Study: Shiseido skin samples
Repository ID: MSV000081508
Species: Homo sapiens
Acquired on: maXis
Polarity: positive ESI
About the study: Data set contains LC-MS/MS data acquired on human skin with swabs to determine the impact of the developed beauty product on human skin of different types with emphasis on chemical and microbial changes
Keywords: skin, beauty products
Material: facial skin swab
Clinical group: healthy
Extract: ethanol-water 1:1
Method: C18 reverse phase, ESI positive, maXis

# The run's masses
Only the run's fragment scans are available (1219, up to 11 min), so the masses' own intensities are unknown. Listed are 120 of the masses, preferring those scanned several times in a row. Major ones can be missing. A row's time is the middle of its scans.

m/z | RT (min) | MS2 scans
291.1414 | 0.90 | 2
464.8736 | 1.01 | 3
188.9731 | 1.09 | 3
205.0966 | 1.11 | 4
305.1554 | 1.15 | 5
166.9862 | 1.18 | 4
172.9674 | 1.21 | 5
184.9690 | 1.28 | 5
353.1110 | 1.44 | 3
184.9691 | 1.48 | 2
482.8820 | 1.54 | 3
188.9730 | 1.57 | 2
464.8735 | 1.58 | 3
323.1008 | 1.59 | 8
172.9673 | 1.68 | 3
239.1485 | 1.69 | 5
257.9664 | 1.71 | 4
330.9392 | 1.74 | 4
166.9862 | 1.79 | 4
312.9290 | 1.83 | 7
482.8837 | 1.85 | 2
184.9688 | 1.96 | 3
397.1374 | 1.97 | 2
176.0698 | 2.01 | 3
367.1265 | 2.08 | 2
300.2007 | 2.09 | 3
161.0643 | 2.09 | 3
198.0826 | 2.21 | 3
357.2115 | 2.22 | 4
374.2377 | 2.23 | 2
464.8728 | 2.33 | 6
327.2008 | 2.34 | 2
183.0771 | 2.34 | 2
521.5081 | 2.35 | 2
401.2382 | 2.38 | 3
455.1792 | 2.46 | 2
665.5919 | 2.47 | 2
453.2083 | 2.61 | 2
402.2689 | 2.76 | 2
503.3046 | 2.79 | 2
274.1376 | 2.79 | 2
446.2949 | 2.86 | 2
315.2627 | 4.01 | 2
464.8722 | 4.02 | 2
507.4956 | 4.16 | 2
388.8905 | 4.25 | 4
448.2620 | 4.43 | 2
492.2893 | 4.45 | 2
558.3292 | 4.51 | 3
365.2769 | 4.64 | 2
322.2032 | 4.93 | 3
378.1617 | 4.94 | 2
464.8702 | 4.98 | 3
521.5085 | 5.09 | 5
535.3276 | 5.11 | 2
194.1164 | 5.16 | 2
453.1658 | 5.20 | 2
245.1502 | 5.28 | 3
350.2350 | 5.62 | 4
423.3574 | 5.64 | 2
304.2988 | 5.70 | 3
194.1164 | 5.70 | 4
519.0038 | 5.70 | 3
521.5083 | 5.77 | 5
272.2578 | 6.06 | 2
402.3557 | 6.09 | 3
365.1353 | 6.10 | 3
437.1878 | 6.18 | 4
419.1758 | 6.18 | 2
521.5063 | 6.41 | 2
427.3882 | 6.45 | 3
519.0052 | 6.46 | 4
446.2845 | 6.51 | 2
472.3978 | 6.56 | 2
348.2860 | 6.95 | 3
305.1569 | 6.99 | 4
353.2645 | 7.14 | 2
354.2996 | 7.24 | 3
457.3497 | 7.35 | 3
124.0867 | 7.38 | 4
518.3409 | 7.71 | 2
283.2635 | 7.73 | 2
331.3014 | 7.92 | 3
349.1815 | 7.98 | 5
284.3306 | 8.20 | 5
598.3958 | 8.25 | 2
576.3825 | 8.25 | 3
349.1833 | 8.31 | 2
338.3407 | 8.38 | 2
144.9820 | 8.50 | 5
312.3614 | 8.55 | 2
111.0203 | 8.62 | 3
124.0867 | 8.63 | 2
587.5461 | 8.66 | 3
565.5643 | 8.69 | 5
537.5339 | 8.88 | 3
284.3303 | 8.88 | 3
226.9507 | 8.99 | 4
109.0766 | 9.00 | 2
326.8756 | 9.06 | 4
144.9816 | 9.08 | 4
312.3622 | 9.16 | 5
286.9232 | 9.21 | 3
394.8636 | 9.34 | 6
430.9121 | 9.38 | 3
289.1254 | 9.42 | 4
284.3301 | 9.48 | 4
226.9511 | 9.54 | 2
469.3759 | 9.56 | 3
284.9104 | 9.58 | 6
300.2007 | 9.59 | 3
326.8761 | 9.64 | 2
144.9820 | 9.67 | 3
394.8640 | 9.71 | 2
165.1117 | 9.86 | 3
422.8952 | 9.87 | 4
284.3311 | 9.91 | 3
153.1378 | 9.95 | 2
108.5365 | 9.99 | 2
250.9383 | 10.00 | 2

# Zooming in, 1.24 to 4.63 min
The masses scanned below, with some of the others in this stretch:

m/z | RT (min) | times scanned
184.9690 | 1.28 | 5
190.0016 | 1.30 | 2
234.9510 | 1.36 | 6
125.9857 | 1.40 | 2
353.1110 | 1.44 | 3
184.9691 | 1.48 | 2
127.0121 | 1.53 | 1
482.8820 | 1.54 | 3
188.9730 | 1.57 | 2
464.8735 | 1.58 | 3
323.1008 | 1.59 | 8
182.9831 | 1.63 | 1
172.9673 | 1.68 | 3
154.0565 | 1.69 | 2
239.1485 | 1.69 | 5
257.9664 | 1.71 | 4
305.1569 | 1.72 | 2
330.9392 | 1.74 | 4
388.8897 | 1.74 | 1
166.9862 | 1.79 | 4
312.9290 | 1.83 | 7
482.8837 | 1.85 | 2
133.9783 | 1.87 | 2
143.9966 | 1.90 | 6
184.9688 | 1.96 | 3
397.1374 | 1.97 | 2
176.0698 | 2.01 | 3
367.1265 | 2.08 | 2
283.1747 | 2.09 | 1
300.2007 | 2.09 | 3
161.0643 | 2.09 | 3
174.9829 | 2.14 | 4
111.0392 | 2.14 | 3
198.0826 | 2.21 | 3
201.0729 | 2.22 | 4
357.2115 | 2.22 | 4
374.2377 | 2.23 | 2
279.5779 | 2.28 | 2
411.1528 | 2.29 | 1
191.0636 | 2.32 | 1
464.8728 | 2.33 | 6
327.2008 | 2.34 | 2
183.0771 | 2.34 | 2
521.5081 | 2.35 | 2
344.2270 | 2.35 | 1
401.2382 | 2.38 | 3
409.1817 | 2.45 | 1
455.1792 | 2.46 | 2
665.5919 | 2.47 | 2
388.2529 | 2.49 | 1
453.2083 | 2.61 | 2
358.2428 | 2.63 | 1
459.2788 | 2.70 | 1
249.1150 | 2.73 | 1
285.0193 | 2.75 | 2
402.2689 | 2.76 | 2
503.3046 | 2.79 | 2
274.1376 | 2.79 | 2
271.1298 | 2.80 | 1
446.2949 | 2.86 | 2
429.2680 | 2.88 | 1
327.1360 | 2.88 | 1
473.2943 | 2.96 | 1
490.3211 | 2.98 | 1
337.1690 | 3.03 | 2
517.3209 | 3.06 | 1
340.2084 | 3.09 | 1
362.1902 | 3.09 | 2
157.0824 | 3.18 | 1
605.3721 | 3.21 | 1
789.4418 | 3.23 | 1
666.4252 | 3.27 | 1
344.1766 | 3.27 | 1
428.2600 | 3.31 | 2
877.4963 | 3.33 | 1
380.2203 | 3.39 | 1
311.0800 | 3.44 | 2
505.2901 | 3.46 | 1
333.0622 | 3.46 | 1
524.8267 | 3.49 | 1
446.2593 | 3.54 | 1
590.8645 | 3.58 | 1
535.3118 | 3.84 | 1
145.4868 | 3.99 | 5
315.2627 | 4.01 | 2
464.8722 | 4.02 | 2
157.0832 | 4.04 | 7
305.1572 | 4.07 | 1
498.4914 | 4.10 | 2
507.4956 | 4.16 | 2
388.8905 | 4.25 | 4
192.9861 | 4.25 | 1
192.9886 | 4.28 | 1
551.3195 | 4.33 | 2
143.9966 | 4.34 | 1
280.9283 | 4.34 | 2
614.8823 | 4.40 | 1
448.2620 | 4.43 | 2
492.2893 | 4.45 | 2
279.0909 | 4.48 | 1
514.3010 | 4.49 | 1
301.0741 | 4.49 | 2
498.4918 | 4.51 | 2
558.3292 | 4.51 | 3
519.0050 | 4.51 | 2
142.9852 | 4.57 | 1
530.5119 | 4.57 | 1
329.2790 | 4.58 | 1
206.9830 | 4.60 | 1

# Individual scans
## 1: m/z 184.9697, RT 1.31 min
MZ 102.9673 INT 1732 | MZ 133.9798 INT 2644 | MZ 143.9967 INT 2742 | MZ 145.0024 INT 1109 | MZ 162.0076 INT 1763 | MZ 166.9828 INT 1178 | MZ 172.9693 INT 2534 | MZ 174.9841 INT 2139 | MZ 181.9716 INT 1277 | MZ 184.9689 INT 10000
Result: Reads as inorganic or metal-containing ion. A better scan would help confirm this. Estimated probability 0.78.

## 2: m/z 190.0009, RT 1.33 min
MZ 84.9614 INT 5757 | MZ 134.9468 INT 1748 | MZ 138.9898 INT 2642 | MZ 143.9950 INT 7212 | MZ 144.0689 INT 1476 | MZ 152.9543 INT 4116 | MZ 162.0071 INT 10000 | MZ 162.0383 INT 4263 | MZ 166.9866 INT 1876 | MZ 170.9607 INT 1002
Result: Best ion formula, uncertain: C5H5ClN3O3+.

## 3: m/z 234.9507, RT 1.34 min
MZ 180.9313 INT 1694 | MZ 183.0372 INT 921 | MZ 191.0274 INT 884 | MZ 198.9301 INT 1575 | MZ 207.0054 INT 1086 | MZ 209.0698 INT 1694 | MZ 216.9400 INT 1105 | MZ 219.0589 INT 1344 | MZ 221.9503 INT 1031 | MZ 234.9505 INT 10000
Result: Reads as inorganic or metal-containing ion. A better scan would help confirm this. Estimated probability 0.77.

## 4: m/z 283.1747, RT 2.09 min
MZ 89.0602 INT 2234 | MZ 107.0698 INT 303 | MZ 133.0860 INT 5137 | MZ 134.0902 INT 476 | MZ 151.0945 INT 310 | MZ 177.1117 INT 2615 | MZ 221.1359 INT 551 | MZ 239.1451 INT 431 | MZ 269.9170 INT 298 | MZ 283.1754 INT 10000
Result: Best structure, with high confidence: Hexaethylene glycol, OCCOCCOCCOCCOCCOCCO (C12H26O7, [M+H]+). Estimated probability 0.94. Likely class: Organooxygen compounds.
Possible structures for C12H26O7 [M+H]+ (probability): Hexaethylene glycol, OCCOCCOCCOCCOCCOCCO: 0.94 | not listed: 0.06
Peak assignments: 89.0602 = C4H9O2+ | 107.0698 = C4H11O3+ | 133.0860 = C6H13O3+ | 177.1117 = C8H17O4+ | 221.1359 = C10H21O5+ (loss of C2H6O2) | 283.1754 = C12H27O7+ precursor

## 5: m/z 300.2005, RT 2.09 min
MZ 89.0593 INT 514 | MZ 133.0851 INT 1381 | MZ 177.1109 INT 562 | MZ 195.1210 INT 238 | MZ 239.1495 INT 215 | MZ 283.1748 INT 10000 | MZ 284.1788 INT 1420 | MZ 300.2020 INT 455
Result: Comes out with scan 4, and the two masses fit one molecule, C12H26O7, as [M+H]+ there and [M+NH4]+ here. Best structure, with high confidence: Hexaethylene glycol, OCCOCCOCCOCCOCCOCCO (C12H26O7, [M+NH4]+). Estimated probability 0.96. Likely class: Organooxygen compounds.
Possible structures for C12H26O7 [M+NH4]+ (probability): Hexaethylene glycol, OCCOCCOCCOCCOCCOCCO: 0.96 | not listed: 0.04
Peak assignments: 89.0593 = C4H9O2+ | 133.0851 = C6H13O3+ | 283.1748 = C12H27O7+ (loss of NH3) | 300.2020 = C12H30NO7+ precursor

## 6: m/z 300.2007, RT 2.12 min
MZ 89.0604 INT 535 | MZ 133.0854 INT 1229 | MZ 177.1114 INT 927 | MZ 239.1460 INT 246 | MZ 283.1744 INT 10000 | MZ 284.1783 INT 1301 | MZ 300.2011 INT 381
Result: Comes out with scan 4, and together they fit one molecule, C12H26O7, as [M+H]+ there and [M+NH4]+ here. Best structure, with high confidence: Hexaethylene glycol, OCCOCCOCCOCCOCCOCCO (C12H26O7, [M+NH4]+). Estimated probability 0.96. Likely class: Organooxygen compounds.
Possible structures for C12H26O7 [M+NH4]+ (probability): Hexaethylene glycol, OCCOCCOCCOCCOCCOCCO: 0.96 | not listed: 0.04
Peak assignments: 89.0604 = C4H9O2+ | 133.0854 = C6H13O3+ | 283.1744 = C12H27O7+ (loss of NH3) | 300.2011 = C12H30NO7+ precursor

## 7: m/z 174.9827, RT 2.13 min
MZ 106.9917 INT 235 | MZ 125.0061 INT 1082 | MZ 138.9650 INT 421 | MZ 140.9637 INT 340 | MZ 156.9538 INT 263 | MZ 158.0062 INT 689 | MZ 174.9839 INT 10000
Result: Reads as inorganic or metal-containing ion. A better scan would help confirm this. Estimated probability 0.78.

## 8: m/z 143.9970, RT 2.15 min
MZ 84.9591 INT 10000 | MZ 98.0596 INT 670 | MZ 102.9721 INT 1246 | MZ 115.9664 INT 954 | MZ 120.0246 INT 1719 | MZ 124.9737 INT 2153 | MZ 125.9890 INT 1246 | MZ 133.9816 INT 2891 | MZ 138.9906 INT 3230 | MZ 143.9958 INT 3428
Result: Reads as inorganic or metal-containing ion. Estimated probability 0.80.

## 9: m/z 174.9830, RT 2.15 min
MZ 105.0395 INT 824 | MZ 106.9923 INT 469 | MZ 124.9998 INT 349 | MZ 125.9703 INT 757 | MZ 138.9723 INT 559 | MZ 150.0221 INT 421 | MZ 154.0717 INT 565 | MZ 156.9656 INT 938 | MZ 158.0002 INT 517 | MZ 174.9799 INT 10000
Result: Reads as inorganic or metal-containing ion. A better scan would help confirm this. Estimated probability 0.78.

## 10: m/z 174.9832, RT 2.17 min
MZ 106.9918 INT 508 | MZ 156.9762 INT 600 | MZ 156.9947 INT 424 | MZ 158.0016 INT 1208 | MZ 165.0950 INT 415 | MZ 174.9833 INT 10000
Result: Reads as inorganic or metal-containing ion. A better scan would help confirm this. Estimated probability 0.78.

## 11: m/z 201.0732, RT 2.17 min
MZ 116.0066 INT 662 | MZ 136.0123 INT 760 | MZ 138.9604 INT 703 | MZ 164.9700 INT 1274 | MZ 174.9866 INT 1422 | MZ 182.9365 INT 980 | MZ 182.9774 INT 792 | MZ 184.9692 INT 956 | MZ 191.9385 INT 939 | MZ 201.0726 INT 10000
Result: Reads as inorganic or metal-containing ion. A better scan would help confirm this. Estimated probability 0.77.

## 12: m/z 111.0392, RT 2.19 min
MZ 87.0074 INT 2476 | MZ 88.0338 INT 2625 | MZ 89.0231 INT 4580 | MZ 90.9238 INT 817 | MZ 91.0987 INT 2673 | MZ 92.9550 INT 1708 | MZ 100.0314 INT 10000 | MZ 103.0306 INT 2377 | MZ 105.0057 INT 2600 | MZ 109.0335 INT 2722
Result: No formula scored well. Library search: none.

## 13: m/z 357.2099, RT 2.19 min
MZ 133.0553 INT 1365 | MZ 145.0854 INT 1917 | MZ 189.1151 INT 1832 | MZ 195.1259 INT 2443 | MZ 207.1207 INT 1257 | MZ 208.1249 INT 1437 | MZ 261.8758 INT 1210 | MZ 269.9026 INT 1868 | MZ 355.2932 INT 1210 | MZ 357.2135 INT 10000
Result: Best ion formula, uncertain: C15H33O9+. A better scan would help confirm this. Much of the strong signal is not assigned to this ion.

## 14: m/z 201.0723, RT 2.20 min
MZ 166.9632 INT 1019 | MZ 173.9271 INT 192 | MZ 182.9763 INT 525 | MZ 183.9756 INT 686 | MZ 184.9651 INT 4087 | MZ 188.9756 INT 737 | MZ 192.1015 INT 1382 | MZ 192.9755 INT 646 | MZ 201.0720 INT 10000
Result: Reads as inorganic or metal-containing ion. A better scan would help confirm this. Estimated probability 0.75.

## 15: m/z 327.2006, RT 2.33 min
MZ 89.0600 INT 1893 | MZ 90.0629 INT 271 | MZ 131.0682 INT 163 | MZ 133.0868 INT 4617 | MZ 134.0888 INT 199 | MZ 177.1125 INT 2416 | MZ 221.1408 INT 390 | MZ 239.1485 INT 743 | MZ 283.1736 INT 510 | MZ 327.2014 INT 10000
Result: The ion is C14H31O8+. Estimated probability 1.00. Likely class: Organooxygen compounds.
Peak assignments: 89.0600 = C4H9O2+ | 133.0868 = C6H13O3+ | 177.1125 = C8H17O4+ | 221.1408 = C10H21O5+ | 239.1485 = C10H23O6+ (loss of C4H8O2) | 283.1736 = C12H27O7+ (loss of C2H4O) | 327.2014 = C14H31O8+ precursor

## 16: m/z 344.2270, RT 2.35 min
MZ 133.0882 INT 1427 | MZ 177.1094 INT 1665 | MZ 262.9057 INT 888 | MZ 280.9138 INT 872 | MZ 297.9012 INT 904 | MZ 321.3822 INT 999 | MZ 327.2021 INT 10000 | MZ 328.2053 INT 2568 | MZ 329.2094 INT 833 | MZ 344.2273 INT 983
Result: [M+NH4]+ of C14H30O8, probably heptaethylene glycol, OCCOCCOCCOCCOCCOCCOCCO. A better scan would help confirm this. Estimated probability 0.84.
Possible structures for C14H30O8 [M+NH4]+ (probability): heptaethylene glycol, OCCOCCOCCOCCOCCOCCOCCO: 0.84 | not listed: 0.16
Peak assignments: 327.2021 = C14H31O8+ (loss of NH3) | 344.2273 = C14H34NO8+ precursor

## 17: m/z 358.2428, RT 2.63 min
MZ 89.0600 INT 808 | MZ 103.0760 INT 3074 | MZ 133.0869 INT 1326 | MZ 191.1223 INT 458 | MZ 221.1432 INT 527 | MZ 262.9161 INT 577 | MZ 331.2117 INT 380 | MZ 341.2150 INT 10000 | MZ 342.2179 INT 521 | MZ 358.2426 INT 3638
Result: The ion is C15H36NO8+. This ion alone may not settle the call. Estimated probability 0.91.
Peak assignments: 89.0600 = C4H9O2+ | 103.0760 = C5H11O2+ | 133.0869 = C6H13O3+ | 341.2150 = C15H33O8+ (loss of NH3) | 358.2426 = C15H36NO8+ precursor

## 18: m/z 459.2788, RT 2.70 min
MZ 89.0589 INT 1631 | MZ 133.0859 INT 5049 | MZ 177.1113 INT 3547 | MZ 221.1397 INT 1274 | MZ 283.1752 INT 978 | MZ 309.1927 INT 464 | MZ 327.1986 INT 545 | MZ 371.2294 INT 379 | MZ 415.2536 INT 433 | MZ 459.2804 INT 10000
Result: Putatively decaethylene glycol (C20H42O11, [M+H]+): O(CCOCCOCCO)CCOCCOCCOCCOCCOCCOCCO A positional isomer or stereoisomer could give the same spectrum. Compound class: Organooxygen compounds.
Peak assignments: 89.0589 = C4H9O2+ | 133.0859 = C6H13O3+ | 177.1113 = C8H17O4+ | 221.1397 = C10H21O5+ | 283.1752 = C12H27O7+ | 309.1927 = C14H29O7+ | 327.1986 = C14H31O8+ | 371.2294 = C16H35O9+ (loss of C4H8O2) | 415.2536 = C18H39O10+ (loss of C2H4O) | 459.2804 = C20H43O11+ precursor

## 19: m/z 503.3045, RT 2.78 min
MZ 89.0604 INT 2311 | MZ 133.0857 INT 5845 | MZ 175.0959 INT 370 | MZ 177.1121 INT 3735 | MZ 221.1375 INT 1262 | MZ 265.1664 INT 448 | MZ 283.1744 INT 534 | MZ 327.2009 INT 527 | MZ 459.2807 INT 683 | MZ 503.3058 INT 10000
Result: Formula C22H46O12, ion [M+H]+. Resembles undecaethylene glycol (OCCOCCOCCOCCOCCOCCOCCOCCOCCOCCOCCO) but not peak for peak; possibly an isomer. Belongs to Organic oxygen compounds > Organooxygen compounds.
Peak assignments: 89.0604 = C4H9O2+ | 133.0857 = C6H13O3+ | 175.0959 = C8H15O4+ | 177.1121 = C8H17O4+ | 221.1375 = C10H21O5+ | 265.1664 = C12H25O6+ | 283.1744 = C12H27O7+ | 327.2009 = C14H31O8+ | 459.2807 = C20H43O11+ (loss of C2H4O) | 503.3058 = C22H47O12+ precursor

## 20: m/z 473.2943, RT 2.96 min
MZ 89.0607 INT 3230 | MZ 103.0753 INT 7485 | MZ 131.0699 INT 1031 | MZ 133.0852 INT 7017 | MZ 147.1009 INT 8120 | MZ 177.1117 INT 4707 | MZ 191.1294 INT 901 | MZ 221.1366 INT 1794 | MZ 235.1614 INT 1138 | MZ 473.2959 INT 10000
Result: The ion is C21H45O11+. Estimated probability 1.00. Likely class: Organooxygen compounds.
Peak assignments: 89.0607 = C4H9O2+ | 103.0753 = C5H11O2+ | 131.0699 = C6H11O3+ | 133.0852 = C6H13O3+ | 147.1009 = C7H15O3+ | 177.1117 = C8H17O4+ | 191.1294 = C9H19O4+ | 221.1366 = C10H21O5+ | 473.2959 = C21H45O11+ precursor

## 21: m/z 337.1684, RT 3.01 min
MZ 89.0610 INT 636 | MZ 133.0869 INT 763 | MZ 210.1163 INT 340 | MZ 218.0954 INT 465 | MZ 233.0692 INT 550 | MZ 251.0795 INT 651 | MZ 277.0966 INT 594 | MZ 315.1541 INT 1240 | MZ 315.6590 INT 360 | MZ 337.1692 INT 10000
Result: Probably not a sample metabolite as such: calcium adduct ion, CaC17H29O4+. Estimated probability 0.51.

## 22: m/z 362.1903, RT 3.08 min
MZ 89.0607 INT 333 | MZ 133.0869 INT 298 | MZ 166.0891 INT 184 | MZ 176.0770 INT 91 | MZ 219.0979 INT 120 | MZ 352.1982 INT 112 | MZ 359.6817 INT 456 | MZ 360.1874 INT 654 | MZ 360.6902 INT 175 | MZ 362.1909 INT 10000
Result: No formula scored well. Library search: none.

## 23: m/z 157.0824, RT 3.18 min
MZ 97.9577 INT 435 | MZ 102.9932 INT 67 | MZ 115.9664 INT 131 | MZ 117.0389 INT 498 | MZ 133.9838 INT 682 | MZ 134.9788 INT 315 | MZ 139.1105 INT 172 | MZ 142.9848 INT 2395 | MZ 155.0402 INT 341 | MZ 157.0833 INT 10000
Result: Reads as inorganic or metal-containing ion. Estimated probability 0.80.

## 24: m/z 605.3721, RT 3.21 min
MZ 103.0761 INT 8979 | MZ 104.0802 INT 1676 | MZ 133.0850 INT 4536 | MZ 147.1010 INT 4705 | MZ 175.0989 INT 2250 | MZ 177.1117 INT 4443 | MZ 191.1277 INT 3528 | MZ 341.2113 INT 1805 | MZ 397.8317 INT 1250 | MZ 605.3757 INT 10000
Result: [M+H]+ of C27H56O14, probably COCCOCCOCCOCCOCCOCCOCCOCCOCCOCCOCCOCCOCCO. Estimated probability 0.72.
Possible structures for C27H56O14 [M+H]+ (probability): COCCOCCOCCOCCOCCOCCOCCOCCOCCOCCOCCOCCOCCO: 0.72 | not listed: 0.28
Peak assignments: 103.0761 = C5H11O2+ | 133.0850 = C6H13O3+ | 147.1010 = C7H15O3+ | 177.1117 = C8H17O4+ | 191.1277 = C9H19O4+ | 605.3757 = C27H57O14+ precursor

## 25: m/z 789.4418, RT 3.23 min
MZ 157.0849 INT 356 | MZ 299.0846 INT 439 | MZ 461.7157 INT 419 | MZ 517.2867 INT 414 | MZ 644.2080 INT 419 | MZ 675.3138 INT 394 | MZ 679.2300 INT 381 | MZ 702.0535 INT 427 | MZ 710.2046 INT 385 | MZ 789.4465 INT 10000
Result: Best ion formula, uncertain: C34H70NaO18+. This ion alone may not settle the call.

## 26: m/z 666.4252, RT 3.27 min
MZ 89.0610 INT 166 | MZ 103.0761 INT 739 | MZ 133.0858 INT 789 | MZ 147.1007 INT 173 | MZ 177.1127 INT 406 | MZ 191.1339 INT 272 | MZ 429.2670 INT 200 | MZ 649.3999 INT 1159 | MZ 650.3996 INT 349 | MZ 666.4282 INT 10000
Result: Best ion formula, uncertain: C29H64NO15+. Estimated probability 0.82.
Peak assignments: 89.0610 = C4H9O2+ | 103.0761 = C5H11O2+ | 133.0858 = C6H13O3+ | 147.1007 = C7H15O3+ | 177.1127 = C8H17O4+ | 429.2670 = C19H41O10+ | 649.3999 = C29H61O15+ (loss of NH3) | 650.3996 = C28H60NO15+ (loss of CH4) | 666.4282 = C29H64NO15+ precursor

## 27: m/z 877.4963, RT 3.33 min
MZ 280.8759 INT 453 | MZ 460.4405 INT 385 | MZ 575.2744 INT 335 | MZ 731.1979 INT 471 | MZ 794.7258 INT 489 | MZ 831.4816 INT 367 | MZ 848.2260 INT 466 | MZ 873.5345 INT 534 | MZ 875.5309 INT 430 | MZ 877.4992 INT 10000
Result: Best ion formula, uncertain: C38H78NaO20+. This ion alone may not settle the call.

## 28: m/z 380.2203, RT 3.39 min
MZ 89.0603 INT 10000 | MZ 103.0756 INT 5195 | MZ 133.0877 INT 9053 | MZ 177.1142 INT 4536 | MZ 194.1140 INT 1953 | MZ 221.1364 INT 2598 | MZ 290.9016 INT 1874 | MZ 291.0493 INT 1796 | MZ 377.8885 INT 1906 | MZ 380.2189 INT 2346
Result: No formula scored well. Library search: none.

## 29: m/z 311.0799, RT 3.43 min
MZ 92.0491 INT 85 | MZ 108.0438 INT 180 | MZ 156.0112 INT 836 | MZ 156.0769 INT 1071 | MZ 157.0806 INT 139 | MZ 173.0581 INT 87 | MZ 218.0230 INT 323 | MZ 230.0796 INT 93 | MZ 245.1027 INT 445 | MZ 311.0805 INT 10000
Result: Level 2: Sulfadimethoxine | C12H14N4O4S | [M+H]+ | c1cc(S(=O)(=O)Nc2cc(OC)nc(OC)n2)ccc1N. Class: Benzenoids > Benzene and substituted derivatives.
Peak assignments: 92.0491 = C6H6N+ | 108.0438 = C6H6NO+ | 156.0112 = C6H6NO2S+ | 156.0769 = C6H10N3O2+ | 218.0230 = C6H8N3O4S+ (loss of C6H7N) | 245.1027 = C12H13N4O2+ (loss of H2O2S) | 311.0805 = C12H15N4O4S+ precursor

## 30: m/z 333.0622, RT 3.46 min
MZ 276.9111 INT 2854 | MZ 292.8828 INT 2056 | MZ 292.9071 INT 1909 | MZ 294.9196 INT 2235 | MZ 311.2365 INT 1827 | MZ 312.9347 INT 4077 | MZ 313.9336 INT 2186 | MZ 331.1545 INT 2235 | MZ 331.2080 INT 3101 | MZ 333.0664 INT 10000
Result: Elutes with scan 29, and together they fit one molecule, C12H14N4O4S, as [M+H]+ there and [M+Na]+ here. That would make the ion C12H14N4NaO4S+.

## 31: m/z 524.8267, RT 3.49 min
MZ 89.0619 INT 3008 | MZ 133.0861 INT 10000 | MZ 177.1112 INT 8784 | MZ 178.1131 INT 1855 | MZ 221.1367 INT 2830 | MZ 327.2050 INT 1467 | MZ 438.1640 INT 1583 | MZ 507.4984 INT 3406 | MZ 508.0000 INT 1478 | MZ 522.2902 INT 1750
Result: No formula scored well. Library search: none.

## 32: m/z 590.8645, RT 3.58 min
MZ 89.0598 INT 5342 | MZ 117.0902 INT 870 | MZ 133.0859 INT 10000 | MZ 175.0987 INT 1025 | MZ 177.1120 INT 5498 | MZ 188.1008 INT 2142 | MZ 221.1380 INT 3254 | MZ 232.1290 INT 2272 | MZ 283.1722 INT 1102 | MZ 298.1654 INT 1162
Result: No formula scored well. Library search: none.

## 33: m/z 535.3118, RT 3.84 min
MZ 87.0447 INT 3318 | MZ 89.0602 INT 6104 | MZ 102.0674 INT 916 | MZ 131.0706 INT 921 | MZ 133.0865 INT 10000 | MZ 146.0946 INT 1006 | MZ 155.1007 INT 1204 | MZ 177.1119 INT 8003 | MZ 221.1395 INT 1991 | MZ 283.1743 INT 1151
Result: No formula scored well. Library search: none.

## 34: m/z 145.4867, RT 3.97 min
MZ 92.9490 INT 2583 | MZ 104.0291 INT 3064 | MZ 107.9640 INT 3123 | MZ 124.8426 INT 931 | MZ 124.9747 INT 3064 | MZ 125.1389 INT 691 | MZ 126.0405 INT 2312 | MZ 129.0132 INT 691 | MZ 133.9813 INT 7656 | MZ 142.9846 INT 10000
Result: Reads as inorganic or metal-containing ion. A better scan would help confirm this. Estimated probability 0.64.

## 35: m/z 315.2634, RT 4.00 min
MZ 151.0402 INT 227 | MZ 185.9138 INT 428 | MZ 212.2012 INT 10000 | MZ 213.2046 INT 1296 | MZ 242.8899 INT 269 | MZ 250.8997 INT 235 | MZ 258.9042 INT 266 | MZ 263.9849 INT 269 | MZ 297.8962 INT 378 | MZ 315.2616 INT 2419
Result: [M+H]+ of C17H34N2O3; best candidate, uncertain: 2-[3-(decanoylamino)propyl-dimethylazaniumyl]acetate, CCCCCCCCCC(=O)NCCC[N+](C)(C)CC(=O)[O-]. A better scan would help confirm this. Estimated probability 0.60.
Possible structures for C17H34N2O3 [M+H]+ (probability): 2-[3-(decanoylamino)propyl-dimethylazaniumyl]acetate, CCCCCCCCCC(=O)NCCC[N+](C)(C)CC(=O)[O-]: 0.60 | not listed: 0.40
Peak assignments: 212.2012 = C13H26NO+ | 315.2616 = C17H35N2O3+ precursor

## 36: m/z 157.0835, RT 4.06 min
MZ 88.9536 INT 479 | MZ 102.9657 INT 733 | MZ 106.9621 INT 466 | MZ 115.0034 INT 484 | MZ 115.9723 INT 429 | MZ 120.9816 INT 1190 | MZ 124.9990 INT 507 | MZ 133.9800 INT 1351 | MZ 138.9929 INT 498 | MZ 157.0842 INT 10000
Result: Best ion formula, uncertain: C6H14NaO3+. A better scan would help confirm this.

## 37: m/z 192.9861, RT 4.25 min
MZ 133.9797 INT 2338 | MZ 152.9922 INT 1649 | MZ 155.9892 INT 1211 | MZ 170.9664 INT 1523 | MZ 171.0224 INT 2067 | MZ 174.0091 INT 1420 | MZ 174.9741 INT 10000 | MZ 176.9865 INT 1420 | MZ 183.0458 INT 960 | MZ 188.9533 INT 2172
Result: Best ion formula, uncertain: C3H7NaO6P+. A better scan would help confirm this.

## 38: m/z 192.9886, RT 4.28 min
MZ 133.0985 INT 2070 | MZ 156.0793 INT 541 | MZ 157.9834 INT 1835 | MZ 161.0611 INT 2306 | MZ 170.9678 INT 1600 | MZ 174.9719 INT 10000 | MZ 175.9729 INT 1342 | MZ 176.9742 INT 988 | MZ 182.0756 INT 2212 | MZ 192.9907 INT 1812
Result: Best ion formula, uncertain: C3H7NaO6P+. A better scan would help confirm this. Much of the strong signal is not assigned to this ion.

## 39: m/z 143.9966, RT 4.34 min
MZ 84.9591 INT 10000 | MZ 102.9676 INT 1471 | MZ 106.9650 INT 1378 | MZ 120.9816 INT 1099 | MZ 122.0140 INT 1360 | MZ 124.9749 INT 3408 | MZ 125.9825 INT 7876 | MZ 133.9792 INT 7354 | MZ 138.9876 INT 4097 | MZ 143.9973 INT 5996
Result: Reads as inorganic or metal-containing ion. Estimated probability 0.80.

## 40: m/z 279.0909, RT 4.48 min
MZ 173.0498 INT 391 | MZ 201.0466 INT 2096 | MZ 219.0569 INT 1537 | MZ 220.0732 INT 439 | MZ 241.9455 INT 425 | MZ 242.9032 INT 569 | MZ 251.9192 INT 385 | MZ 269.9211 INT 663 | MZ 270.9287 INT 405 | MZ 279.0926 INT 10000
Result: [M+H]+ of C18H15OP; best candidate, uncertain: Triphenylphosphine oxide, O=P(c1ccccc1)(c1ccccc1)c1ccccc1.

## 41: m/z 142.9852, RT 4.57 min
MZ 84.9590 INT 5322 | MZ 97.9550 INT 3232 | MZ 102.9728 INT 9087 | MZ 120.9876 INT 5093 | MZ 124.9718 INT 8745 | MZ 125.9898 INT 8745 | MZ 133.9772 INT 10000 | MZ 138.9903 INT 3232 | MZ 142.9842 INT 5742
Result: Reads as inorganic or metal-containing ion. Estimated probability 0.80.

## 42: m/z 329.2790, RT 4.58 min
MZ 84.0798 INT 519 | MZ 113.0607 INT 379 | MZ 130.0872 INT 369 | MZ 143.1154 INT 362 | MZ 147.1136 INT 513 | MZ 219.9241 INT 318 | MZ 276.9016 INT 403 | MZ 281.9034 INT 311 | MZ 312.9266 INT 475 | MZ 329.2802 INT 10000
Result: The ion is C18H37N2O3+. A better scan would help confirm this.

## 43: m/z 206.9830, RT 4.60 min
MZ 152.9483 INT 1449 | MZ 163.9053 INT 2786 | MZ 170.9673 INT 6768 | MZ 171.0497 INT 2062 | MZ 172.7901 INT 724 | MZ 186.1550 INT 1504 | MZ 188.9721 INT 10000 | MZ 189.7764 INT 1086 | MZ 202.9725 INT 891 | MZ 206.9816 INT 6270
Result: Ion C2H9O7P2+, likely [M+H]+ of C2H8O7P2; structure open.

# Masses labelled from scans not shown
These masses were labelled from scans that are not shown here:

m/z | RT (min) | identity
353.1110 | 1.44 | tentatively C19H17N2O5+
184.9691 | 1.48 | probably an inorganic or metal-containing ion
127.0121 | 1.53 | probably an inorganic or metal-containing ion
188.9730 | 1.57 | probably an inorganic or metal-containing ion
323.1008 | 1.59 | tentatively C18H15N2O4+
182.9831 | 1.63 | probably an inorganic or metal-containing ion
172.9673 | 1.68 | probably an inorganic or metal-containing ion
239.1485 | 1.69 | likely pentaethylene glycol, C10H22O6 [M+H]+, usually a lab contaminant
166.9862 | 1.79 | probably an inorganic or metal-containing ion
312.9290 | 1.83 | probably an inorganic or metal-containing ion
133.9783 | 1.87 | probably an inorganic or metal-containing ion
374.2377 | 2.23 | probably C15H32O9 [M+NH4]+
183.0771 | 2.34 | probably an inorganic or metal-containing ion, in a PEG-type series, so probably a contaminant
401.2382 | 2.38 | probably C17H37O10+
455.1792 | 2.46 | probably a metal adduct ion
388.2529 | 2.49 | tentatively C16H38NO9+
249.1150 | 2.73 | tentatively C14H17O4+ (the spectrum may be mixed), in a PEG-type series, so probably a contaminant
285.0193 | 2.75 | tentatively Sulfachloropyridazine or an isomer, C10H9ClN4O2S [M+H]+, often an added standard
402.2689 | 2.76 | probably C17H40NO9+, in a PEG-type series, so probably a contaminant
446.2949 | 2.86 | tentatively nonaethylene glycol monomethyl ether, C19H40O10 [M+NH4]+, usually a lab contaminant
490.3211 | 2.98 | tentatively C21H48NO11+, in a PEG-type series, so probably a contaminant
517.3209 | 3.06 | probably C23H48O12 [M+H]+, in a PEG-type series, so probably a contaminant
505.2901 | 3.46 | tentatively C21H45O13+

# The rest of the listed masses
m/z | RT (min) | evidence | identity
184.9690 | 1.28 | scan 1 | probably an inorganic or metal-containing ion
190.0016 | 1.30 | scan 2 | tentatively C5H5ClN3O3+
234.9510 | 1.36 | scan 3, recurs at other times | probably an inorganic or metal-containing ion (perhaps background, or a peak's tail)
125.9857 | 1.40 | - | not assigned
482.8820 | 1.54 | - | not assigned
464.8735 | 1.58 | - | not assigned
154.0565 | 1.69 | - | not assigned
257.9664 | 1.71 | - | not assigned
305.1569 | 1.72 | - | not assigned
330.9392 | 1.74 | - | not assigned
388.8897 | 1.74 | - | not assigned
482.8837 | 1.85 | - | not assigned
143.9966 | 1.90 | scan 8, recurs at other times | probably an inorganic or metal-containing ion (perhaps background, or a peak's tail)
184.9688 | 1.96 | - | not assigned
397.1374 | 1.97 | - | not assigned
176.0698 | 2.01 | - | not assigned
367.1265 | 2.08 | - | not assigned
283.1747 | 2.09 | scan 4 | Hexaethylene glycol, C12H26O7 [M+H]+, usually a lab contaminant
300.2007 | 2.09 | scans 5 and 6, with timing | probably [M+NH4]+ of the molecule that gives 283.1747 (Hexaethylene glycol), usually a lab contaminant
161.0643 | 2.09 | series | probably an ethoxylated polymer, one of a series 44.026 Da apart in neutral mass
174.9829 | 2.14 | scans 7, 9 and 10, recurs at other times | probably an inorganic or metal-containing ion (perhaps background, or a peak's tail)
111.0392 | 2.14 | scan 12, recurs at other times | not assigned (perhaps background, or a peak's tail)
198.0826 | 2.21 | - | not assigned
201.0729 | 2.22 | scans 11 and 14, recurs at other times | probably an inorganic or metal-containing ion (perhaps background, or a peak's tail)
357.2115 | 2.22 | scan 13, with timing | probably [M+H]+ of the molecule that gives 374.2377 (C15H32O9)
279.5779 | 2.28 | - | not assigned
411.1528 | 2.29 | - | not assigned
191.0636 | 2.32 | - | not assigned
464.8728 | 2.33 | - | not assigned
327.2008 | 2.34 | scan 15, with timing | probably [M+H]+ of the molecule that gives 344.2270 (likely heptaethylene glycol), usually a lab contaminant
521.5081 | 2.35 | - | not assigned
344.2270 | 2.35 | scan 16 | likely heptaethylene glycol, C14H30O8 [M+NH4]+, usually a lab contaminant
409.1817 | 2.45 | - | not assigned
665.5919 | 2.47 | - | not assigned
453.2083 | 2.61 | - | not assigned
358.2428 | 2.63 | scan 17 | probably C15H36NO8+, in a PEG-type series, so probably a contaminant
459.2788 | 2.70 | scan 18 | putatively decaethylene glycol, C20H42O11 [M+H]+, usually a lab contaminant
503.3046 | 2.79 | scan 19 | tentatively undecaethylene glycol or an isomer, C22H46O12 [M+H]+, usually a lab contaminant
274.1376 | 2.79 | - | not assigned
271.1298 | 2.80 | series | probably an ethoxylated polymer, one of a series 44.026 Da apart in neutral mass
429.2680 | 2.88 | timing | probably [M+H]+ of the molecule that gives 446.2949 (tentatively nonaethylene glycol monomethyl ether), usually a lab contaminant
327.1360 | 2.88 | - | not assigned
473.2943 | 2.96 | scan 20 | C21H45O11+, in a PEG-type series, so probably a contaminant
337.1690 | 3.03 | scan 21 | probably a calcium adduct ion
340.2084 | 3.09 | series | probably an ethoxylated polymer, one of a series 44.026 Da apart in neutral mass
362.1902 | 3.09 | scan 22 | not assigned
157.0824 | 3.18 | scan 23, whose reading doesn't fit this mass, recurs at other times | not assigned (perhaps background, or a peak's tail)
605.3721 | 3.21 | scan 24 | likely COCCOCCOCCOCCOCCOCCOCCOCCOCCOCCOCCOCCOCCO, C27H56O14 [M+H]+, usually a lab contaminant
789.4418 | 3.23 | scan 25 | tentatively C34H70NaO18+
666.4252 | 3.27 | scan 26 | tentatively C29H64NO15+
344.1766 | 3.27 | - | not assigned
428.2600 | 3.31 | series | probably an ethoxylated polymer, one of a series 44.026 Da apart in neutral mass
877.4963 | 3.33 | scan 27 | tentatively C38H78NaO20+
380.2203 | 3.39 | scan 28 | not assigned
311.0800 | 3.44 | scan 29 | putatively Sulfadimethoxine, C12H14N4O4S [M+H]+, often an added standard
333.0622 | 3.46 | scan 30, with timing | probably [M+Na]+ of the molecule that gives 311.0800 (putatively Sulfadimethoxine), often an added standard
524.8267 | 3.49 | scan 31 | not assigned
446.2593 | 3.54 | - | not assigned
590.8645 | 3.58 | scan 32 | not assigned
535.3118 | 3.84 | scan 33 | not assigned
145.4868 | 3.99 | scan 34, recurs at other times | probably an inorganic or metal-containing ion (perhaps background, or a peak's tail)
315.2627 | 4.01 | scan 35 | tentatively 2-[3-(decanoylamino)propyl-dimethylazaniumyl]acetate, C17H34N2O3 [M+H]+, usually a lab contaminant
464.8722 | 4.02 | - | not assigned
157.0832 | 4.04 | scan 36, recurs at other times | tentatively C6H14NaO3+ (perhaps background, or a peak's tail)
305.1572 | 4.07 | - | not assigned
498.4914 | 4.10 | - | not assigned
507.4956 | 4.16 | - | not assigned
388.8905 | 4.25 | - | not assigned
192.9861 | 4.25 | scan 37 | tentatively C3H7NaO6P+
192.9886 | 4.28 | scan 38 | tentatively C3H7NaO6P+ (the spectrum may be mixed)
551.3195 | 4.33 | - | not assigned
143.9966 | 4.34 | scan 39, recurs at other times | probably an inorganic or metal-containing ion (perhaps background, or a peak's tail)
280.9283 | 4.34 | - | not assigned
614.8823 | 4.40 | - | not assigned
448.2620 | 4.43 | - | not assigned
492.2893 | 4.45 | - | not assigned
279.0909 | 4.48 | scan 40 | tentatively Triphenylphosphine oxide, C18H15OP [M+H]+, usually a lab contaminant
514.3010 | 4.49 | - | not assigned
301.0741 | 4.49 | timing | probably [M+Na]+ of the molecule that gives 279.0909 (tentatively Triphenylphosphine oxide), usually a lab contaminant
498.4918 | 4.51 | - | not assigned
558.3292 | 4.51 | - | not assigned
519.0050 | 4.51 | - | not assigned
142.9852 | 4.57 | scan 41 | probably an inorganic or metal-containing ion
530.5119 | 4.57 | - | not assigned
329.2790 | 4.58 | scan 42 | probably C18H37N2O3+
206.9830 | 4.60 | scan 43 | probably C2H8O7P2 [M+H]+

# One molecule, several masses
- At 2.09 min, 2 masses probably come from one molecule, Hexaethylene glycol (C12H26O7), usually a lab contaminant: 283.1747 [M+H]+ and 300.2007 [M+NH4]+.
- At 2.23 min, 2 masses probably come from one molecule, C15H32O9: 374.2377 [M+NH4]+ and 357.2115 [M+H]+.
- At 2.35 min, 2 masses probably come from one molecule, likely heptaethylene glycol (C14H30O8), usually a lab contaminant: 344.2270 [M+NH4]+ and 327.2008 [M+H]+.
- At 2.86 min, 2 masses probably come from one molecule, tentatively nonaethylene glycol monomethyl ether (C19H40O10), usually a lab contaminant: 446.2949 [M+NH4]+ and 429.2680 [M+H]+.
- At 3.44 min, 2 masses probably come from one molecule, putatively Sulfadimethoxine (C12H14N4O4S), often an added standard: 311.0800 [M+H]+ and 333.0622 [M+Na]+.
- At 4.48 min, 2 masses probably come from one molecule, tentatively Triphenylphosphine oxide (C18H15OP), usually a lab contaminant: 279.0909 [M+H]+ and 301.0741 [M+Na]+.